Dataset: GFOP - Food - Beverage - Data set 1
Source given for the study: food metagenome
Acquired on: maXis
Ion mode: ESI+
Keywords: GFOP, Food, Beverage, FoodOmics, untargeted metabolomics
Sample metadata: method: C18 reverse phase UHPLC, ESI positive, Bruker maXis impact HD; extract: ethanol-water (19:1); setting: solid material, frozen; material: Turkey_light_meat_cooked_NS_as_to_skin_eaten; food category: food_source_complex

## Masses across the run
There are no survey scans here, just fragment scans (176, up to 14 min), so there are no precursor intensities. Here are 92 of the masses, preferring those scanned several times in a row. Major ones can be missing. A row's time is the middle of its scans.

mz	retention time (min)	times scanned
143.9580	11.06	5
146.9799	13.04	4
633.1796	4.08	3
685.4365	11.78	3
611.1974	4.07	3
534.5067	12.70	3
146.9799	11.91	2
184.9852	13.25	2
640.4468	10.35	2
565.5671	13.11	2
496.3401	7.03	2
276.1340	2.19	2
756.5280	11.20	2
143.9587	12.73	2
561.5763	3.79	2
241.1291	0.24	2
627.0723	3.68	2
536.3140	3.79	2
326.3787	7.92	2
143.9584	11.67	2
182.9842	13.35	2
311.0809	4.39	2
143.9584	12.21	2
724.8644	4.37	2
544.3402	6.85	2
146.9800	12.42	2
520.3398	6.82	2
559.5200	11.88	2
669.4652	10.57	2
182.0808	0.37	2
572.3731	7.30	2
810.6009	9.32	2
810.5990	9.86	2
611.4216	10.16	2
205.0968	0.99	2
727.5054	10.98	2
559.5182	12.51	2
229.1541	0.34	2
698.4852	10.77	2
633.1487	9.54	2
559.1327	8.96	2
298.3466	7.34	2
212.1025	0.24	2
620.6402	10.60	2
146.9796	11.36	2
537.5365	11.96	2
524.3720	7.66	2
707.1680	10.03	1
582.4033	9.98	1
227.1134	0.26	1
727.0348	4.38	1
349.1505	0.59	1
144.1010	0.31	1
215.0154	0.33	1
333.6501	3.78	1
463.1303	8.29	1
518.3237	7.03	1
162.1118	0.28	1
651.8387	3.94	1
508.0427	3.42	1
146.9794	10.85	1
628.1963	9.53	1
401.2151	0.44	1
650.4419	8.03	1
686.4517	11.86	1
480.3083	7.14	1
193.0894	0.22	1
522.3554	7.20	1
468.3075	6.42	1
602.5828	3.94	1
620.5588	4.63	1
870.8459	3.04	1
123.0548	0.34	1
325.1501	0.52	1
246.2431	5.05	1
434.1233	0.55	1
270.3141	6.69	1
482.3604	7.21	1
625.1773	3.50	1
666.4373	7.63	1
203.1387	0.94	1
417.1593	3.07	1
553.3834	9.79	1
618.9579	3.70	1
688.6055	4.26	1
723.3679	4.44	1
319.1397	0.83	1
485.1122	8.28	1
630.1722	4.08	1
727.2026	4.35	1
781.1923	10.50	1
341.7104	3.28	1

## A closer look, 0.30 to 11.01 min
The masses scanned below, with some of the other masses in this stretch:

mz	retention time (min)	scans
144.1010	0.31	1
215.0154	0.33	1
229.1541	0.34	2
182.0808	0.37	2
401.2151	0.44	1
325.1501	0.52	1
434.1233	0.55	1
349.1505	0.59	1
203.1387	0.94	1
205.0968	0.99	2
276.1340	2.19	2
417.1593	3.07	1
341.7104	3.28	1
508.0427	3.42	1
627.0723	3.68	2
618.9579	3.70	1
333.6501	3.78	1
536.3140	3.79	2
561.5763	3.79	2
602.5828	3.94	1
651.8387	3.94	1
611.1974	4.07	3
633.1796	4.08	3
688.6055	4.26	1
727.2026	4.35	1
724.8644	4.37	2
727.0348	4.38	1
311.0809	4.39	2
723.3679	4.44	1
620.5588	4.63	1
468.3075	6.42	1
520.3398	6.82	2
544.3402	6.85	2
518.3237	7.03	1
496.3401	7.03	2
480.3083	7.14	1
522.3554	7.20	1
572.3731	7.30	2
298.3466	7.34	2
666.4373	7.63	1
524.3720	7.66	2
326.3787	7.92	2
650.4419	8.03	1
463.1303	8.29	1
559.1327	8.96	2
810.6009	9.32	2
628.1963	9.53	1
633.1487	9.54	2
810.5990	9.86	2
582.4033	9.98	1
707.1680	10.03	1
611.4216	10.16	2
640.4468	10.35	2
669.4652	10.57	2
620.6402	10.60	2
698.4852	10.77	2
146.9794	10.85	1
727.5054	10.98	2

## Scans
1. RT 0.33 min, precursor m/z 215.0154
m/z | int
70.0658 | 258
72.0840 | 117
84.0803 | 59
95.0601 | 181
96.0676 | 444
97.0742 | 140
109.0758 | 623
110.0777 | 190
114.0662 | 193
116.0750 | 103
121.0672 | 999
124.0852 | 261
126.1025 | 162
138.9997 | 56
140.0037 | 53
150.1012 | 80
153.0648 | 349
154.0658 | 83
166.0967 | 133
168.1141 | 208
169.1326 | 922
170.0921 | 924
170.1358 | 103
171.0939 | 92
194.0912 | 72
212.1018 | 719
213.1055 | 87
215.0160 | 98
No annotation.

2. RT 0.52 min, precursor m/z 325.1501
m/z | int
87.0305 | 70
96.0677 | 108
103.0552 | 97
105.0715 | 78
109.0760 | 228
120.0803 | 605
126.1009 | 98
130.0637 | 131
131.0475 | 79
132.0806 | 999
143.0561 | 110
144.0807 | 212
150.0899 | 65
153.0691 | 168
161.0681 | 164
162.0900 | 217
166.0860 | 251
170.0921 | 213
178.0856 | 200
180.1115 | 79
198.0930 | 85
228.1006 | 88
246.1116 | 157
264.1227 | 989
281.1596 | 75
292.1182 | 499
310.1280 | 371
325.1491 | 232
By mass alone: 144.0807 C10H10N+, 132.0806 C9H10N+, 120.0803 C8H10N+, 109.0760 C6H9N2+, 103.0552 C8H7+. Ranked ion formulas (unconfirmed): C14H21N4O5+ 0.41.

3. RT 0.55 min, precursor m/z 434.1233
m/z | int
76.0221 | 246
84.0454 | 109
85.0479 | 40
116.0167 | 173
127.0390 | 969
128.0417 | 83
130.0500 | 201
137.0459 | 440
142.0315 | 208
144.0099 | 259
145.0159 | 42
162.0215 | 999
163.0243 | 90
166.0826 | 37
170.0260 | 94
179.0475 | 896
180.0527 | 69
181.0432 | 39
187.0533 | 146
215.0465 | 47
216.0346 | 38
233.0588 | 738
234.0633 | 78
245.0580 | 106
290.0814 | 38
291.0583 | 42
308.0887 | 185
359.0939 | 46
Likely formula C16H23N3O9S ([M+H]+, ion C16H24N3O9S+). Likely class: Carboxylic acids and derivatives.
Annotated peaks:
76.0221 C2H6NS+
84.0454 C4H6NO+
116.0167 C4H6NOS+
127.0390 C6H7O3+
130.0500 C5H8NO3+
142.0315 C6H8NOS+
144.0099 C5H6NO2S+
162.0215 C5H8NO3S+
170.0260 C7H8NO2S+
215.0465 C8H11N2O3S+
245.0580 C9H13N2O4S+

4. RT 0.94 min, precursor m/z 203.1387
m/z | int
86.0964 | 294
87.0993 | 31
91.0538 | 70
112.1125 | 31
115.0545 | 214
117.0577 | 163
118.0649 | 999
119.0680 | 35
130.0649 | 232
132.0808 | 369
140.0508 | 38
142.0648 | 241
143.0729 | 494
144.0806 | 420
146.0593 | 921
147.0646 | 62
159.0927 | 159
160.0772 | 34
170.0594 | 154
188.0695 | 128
[M+H]+ of C9H18N2O3; a weak lead is Ala-Leu, CC(C)CC(NC(=O)C(C)N)C(=O)O or something close to it. Much of the strong signal is not assigned to this ion.

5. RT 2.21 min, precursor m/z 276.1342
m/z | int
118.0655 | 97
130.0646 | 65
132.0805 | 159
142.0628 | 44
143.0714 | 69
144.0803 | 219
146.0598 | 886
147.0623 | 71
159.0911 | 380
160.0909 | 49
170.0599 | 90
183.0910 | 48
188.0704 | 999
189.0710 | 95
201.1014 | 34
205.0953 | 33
[M+H]+ of C14H17N3O3; probably Alanyl-tryptophan, CC(N)C(=O)NC(Cc1c[nH]c2ccccc12)C(=O)O or a near isomer. Likely class: Carboxylic acids and derivatives.
Annotated peaks:
118.0655 C8H8N+
130.0646 C9H8N+
132.0805 C9H10N+
144.0803 C10H10N+
146.0598 C9H8NO+
159.0911 C10H11N2+
170.0599 C11H8NO+
183.0910 C12H11N2+ (C2H7NO3 lost)
188.0704 C11H10NO2+ (C3H8N2O lost)

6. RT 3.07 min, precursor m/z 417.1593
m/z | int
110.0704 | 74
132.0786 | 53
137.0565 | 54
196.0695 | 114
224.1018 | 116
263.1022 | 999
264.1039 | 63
Ranked ion formulas (unconfirmed): C20H25N4O4S+ 0.35.

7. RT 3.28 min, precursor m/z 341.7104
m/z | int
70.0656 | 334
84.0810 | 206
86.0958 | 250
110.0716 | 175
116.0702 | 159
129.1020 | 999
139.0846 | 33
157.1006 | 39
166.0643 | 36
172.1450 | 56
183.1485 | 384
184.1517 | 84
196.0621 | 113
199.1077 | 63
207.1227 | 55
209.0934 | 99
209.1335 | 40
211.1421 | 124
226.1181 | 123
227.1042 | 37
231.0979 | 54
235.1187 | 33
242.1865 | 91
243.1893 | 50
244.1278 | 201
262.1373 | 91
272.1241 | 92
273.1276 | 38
By mass alone: 116.0702 C5H10NO2+, 86.0958 C5H12N+, 84.0810 C5H10N+, 70.0656 C4H8N+.

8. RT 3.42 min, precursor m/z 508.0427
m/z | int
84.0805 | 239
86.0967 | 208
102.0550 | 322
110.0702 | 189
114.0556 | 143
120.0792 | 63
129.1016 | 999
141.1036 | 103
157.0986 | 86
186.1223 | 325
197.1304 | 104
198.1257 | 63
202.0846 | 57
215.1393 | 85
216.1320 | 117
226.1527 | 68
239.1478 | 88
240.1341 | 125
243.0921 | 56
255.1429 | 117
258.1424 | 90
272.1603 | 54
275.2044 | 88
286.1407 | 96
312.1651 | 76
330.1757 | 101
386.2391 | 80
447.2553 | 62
By mass alone: 114.0556 C5H8NO2+, 102.0550 C4H8NO2+, 86.0967 C5H12N+, 84.0805 C5H10N+.

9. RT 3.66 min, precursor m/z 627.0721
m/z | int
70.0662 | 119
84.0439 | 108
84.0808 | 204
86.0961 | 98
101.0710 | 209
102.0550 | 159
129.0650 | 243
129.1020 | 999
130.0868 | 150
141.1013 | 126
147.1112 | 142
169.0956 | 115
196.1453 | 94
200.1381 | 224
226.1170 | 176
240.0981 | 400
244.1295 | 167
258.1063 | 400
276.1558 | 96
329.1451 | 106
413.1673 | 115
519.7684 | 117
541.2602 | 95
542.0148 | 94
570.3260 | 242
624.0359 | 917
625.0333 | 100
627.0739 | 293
By mass alone: 147.1112 C6H15N2O2+, 130.0868 C6H12NO2+, 102.0550 C4H8NO2+, 101.0710 C4H9N2O+, 86.0961 C5H12N+, 84.0808 C5H10N+, 84.0439 C4H6NO+, 70.0662 C4H8N+.

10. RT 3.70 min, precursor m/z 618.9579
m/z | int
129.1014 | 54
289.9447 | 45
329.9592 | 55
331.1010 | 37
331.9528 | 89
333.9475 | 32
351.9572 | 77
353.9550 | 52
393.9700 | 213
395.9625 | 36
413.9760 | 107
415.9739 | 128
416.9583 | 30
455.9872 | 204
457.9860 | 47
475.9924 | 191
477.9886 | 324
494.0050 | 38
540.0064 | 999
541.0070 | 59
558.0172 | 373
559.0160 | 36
Reads as inorganic or metal-containing ion.

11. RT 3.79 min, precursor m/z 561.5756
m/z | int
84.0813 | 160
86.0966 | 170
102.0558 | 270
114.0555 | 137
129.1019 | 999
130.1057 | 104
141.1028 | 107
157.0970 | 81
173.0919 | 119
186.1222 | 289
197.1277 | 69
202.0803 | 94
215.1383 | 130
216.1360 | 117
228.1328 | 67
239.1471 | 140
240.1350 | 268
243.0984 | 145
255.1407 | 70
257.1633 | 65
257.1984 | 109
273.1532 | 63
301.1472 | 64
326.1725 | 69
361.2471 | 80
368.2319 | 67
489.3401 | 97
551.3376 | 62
By mass alone: 141.1028 C7H13N2O+, 114.0555 C5H8NO2+, 102.0558 C4H8NO2+, 86.0966 C5H12N+, 84.0813 C5H10N+.

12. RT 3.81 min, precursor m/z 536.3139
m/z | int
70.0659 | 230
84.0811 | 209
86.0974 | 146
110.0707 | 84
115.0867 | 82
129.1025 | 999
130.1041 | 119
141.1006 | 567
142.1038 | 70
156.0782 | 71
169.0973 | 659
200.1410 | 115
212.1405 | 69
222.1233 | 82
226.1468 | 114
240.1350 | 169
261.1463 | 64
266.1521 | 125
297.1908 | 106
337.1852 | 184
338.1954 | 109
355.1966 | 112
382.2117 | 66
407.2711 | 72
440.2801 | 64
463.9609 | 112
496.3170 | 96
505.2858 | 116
By mass alone: 115.0867 C5H11N2O+, 86.0974 C5H12N+, 84.0811 C5H10N+, 70.0659 C4H8N+.

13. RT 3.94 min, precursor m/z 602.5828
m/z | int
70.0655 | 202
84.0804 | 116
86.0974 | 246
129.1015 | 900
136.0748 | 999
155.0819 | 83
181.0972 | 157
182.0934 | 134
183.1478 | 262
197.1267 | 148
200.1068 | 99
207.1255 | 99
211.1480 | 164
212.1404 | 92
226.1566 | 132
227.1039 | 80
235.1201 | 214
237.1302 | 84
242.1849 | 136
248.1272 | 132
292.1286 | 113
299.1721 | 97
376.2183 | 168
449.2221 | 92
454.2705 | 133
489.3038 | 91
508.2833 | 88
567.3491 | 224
By mass alone: 86.0974 C5H12N+, 84.0804 C5H10N+, 70.0655 C4H8N+.

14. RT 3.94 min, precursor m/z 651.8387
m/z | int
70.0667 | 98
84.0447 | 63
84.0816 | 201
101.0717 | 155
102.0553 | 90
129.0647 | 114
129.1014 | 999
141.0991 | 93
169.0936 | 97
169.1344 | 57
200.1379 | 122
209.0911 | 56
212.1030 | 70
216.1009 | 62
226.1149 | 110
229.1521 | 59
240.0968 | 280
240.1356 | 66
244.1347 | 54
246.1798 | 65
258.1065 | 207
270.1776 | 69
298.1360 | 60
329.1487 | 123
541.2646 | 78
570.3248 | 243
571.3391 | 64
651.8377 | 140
By mass alone: 169.1344 C9H17N2O+, 102.0553 C4H8NO2+, 101.0717 C4H9N2O+, 84.0816 C5H10N+, 84.0447 C4H6NO+.

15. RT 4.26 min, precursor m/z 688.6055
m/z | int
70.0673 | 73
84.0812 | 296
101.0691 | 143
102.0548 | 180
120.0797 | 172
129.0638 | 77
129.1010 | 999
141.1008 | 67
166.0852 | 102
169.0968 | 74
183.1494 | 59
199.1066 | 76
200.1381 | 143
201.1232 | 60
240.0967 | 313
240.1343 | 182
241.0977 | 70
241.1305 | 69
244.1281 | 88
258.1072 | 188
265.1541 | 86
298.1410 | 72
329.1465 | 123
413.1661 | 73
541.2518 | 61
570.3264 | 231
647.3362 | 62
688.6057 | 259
By mass alone: 102.0548 C4H8NO2+, 84.0812 C5H10N+.

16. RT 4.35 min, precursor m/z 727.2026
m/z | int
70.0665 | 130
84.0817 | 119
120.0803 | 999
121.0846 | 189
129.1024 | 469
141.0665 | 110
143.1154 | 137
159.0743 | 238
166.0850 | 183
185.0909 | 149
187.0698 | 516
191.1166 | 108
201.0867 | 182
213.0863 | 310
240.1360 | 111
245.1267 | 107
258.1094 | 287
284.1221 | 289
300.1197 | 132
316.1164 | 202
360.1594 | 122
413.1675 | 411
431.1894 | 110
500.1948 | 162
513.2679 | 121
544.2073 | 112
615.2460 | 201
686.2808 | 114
By mass alone: 120.0803 C8H10N+, 84.0817 C5H10N+.

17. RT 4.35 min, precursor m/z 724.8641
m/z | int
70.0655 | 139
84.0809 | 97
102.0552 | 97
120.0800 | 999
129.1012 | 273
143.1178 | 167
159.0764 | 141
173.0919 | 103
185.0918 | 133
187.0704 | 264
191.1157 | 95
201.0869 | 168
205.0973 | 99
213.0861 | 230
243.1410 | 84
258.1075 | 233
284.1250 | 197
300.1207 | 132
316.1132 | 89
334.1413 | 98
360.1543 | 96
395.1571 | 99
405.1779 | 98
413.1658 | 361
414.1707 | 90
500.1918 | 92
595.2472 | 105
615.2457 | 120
By mass alone: 102.0552 C4H8NO2+, 84.0809 C5H10N+, 70.0655 C4H8N+.

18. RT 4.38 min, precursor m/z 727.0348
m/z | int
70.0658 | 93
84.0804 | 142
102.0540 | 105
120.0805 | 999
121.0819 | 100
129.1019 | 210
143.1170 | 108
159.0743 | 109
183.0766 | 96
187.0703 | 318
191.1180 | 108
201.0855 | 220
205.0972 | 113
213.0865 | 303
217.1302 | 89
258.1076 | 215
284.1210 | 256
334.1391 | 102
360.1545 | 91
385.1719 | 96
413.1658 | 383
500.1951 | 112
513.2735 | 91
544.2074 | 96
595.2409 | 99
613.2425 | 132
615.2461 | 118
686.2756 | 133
By mass alone: 120.0805 C8H10N+, 102.0540 C4H8NO2+, 84.0804 C5H10N+, 70.0658 C4H8N+.

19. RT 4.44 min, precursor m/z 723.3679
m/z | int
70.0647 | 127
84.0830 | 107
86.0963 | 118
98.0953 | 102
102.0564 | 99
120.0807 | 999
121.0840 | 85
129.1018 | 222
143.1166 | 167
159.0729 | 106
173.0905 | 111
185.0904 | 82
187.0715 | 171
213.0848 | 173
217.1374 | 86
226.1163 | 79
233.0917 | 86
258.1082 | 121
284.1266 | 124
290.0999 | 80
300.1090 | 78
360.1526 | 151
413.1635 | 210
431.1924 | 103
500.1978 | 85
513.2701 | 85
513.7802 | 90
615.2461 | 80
By mass alone: 120.0807 C8H10N+, 98.0953 C6H12N+, 86.0963 C5H12N+, 70.0647 C4H8N+.

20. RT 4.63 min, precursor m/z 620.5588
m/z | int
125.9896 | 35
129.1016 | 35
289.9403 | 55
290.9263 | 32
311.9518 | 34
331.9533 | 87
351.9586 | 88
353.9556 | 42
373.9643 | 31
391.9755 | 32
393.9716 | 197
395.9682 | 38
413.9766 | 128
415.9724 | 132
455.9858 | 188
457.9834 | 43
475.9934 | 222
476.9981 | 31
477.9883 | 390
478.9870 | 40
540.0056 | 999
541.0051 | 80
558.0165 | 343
Reads as inorganic or metal-containing ion.

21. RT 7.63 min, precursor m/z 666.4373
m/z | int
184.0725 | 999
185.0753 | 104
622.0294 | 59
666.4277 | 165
A weak lead: PC 25:1;O2, C33H64NO10P, [M+H]+.
Annotated peaks:
184.0725 C5H15NO4P+
666.4277 precursor

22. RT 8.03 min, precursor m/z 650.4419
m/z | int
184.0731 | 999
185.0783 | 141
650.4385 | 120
Probably PS O-27:1, C33H64NO9P, as [M+H]+.
Annotated peaks:
184.0731 C5H15NO4P+
650.4385 precursor

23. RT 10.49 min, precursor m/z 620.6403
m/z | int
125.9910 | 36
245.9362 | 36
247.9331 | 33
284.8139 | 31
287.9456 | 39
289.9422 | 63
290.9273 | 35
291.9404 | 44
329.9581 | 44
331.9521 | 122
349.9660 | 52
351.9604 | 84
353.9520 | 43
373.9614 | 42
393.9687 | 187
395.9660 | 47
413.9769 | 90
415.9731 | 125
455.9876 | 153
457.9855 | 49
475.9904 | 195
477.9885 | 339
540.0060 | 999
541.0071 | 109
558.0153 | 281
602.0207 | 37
Reads as inorganic or metal-containing ion. A better scan would help confirm this.

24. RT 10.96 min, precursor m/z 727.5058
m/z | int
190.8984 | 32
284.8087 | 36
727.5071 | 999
Ion formula probably C39H75NaO8P+. What was isolated is the M+2 isotope of that ion.

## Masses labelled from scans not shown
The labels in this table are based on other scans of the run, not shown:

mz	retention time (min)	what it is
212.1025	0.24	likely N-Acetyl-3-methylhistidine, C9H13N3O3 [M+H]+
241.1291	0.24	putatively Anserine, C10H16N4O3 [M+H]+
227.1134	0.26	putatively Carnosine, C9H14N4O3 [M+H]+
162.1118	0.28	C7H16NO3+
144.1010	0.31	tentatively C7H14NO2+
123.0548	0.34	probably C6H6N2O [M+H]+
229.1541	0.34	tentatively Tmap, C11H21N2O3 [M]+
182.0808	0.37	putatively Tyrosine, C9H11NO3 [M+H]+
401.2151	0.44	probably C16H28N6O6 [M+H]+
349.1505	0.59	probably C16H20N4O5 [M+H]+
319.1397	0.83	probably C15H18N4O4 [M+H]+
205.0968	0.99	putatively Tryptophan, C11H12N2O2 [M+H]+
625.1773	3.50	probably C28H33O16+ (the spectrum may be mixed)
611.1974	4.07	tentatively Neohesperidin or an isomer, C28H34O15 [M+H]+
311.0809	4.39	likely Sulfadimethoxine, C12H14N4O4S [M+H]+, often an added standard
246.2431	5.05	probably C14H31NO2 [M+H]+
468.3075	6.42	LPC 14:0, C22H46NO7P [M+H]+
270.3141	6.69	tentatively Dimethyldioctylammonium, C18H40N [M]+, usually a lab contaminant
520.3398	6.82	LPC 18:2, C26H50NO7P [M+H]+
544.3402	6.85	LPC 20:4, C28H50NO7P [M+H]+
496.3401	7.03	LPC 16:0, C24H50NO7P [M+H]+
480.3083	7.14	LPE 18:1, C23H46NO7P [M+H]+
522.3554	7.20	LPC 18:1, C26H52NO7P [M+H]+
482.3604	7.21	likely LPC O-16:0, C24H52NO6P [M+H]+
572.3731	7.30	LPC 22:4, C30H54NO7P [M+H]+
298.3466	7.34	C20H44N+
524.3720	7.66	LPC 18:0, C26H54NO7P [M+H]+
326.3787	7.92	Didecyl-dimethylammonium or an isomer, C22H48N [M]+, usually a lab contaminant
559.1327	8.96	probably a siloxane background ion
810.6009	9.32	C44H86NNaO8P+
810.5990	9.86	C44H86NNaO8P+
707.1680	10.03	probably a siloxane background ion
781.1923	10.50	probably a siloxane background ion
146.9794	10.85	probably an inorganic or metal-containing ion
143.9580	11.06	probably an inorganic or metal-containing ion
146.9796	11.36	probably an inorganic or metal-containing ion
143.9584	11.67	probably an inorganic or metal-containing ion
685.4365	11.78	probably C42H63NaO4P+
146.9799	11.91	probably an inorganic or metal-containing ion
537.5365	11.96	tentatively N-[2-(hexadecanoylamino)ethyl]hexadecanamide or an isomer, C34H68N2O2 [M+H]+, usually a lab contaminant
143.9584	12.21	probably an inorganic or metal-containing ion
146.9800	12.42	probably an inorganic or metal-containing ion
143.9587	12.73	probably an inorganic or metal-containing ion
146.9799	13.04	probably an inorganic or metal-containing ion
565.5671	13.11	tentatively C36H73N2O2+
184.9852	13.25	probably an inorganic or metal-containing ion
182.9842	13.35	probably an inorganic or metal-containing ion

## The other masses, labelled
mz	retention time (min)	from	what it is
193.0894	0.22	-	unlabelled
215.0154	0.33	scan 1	unlabelled
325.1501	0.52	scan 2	unlabelled
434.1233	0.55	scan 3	probably C16H23N3O9S [M+H]+
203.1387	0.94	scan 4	tentatively Ala-Leu or an isomer, C9H18N2O3 [M+H]+ (the spectrum may be mixed)
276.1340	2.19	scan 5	likely Alanyl-tryptophan or an isomer, C14H17N3O3 [M+H]+
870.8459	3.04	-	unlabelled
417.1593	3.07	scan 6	unlabelled
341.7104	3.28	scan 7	unlabelled
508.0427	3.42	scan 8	unlabelled
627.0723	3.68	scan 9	unlabelled
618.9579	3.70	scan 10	probably an inorganic or metal-containing ion
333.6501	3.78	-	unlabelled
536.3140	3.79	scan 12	unlabelled
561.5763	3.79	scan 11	unlabelled
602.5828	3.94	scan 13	unlabelled
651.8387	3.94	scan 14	unlabelled
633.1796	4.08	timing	probably [M+Na]+ of the molecule that gives 611.1974 (tentatively Neohesperidin or an isomer)
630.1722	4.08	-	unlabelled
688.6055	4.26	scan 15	unlabelled
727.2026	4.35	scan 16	unlabelled
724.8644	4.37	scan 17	unlabelled
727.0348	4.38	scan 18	unlabelled
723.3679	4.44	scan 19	unlabelled
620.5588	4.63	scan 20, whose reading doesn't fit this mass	unlabelled
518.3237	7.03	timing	probably [M+Na]+ of the molecule that gives 496.3401 (LPC 16:0)
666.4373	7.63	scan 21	tentatively PC 25:1;O2, C33H64NO10P [M+H]+
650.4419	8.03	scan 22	likely PS O-27:1, C33H64NO9P [M+H]+
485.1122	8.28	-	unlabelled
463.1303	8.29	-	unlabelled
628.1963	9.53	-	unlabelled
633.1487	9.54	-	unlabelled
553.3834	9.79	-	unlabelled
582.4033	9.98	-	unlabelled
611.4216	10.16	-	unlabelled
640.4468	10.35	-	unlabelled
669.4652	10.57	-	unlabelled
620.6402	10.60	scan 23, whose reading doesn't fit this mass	unlabelled
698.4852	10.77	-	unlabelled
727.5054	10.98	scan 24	perhaps an isotope peak of C39H75NaO8P+
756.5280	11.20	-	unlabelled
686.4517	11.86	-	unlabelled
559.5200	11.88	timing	probably [M+Na]+ of the molecule that gives 537.5365 (tentatively N-[2-(hexadecanoylamino)ethyl]hexadecanamide or an isomer), usually a lab contaminant
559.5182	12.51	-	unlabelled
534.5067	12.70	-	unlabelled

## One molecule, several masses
- At 4.07 min, 2 masses probably come from one molecule, tentatively Neohesperidin or an isomer (C28H34O15): 611.1974 [M+H]+ and 633.1796 [M+Na]+.
- At 7.03 min, 2 masses probably come from one molecule, LPC 16:0 (C24H50NO7P): 496.3401 [M+H]+ and 518.3237 [M+Na]+.
- At 11.96 min, 2 masses probably come from one molecule, tentatively N-[2-(hexadecanoylamino)ethyl]hexadecanamide or an isomer (C34H68N2O2), usually a lab contaminant: 537.5365 [M+H]+ and 559.5200 [M+Na]+.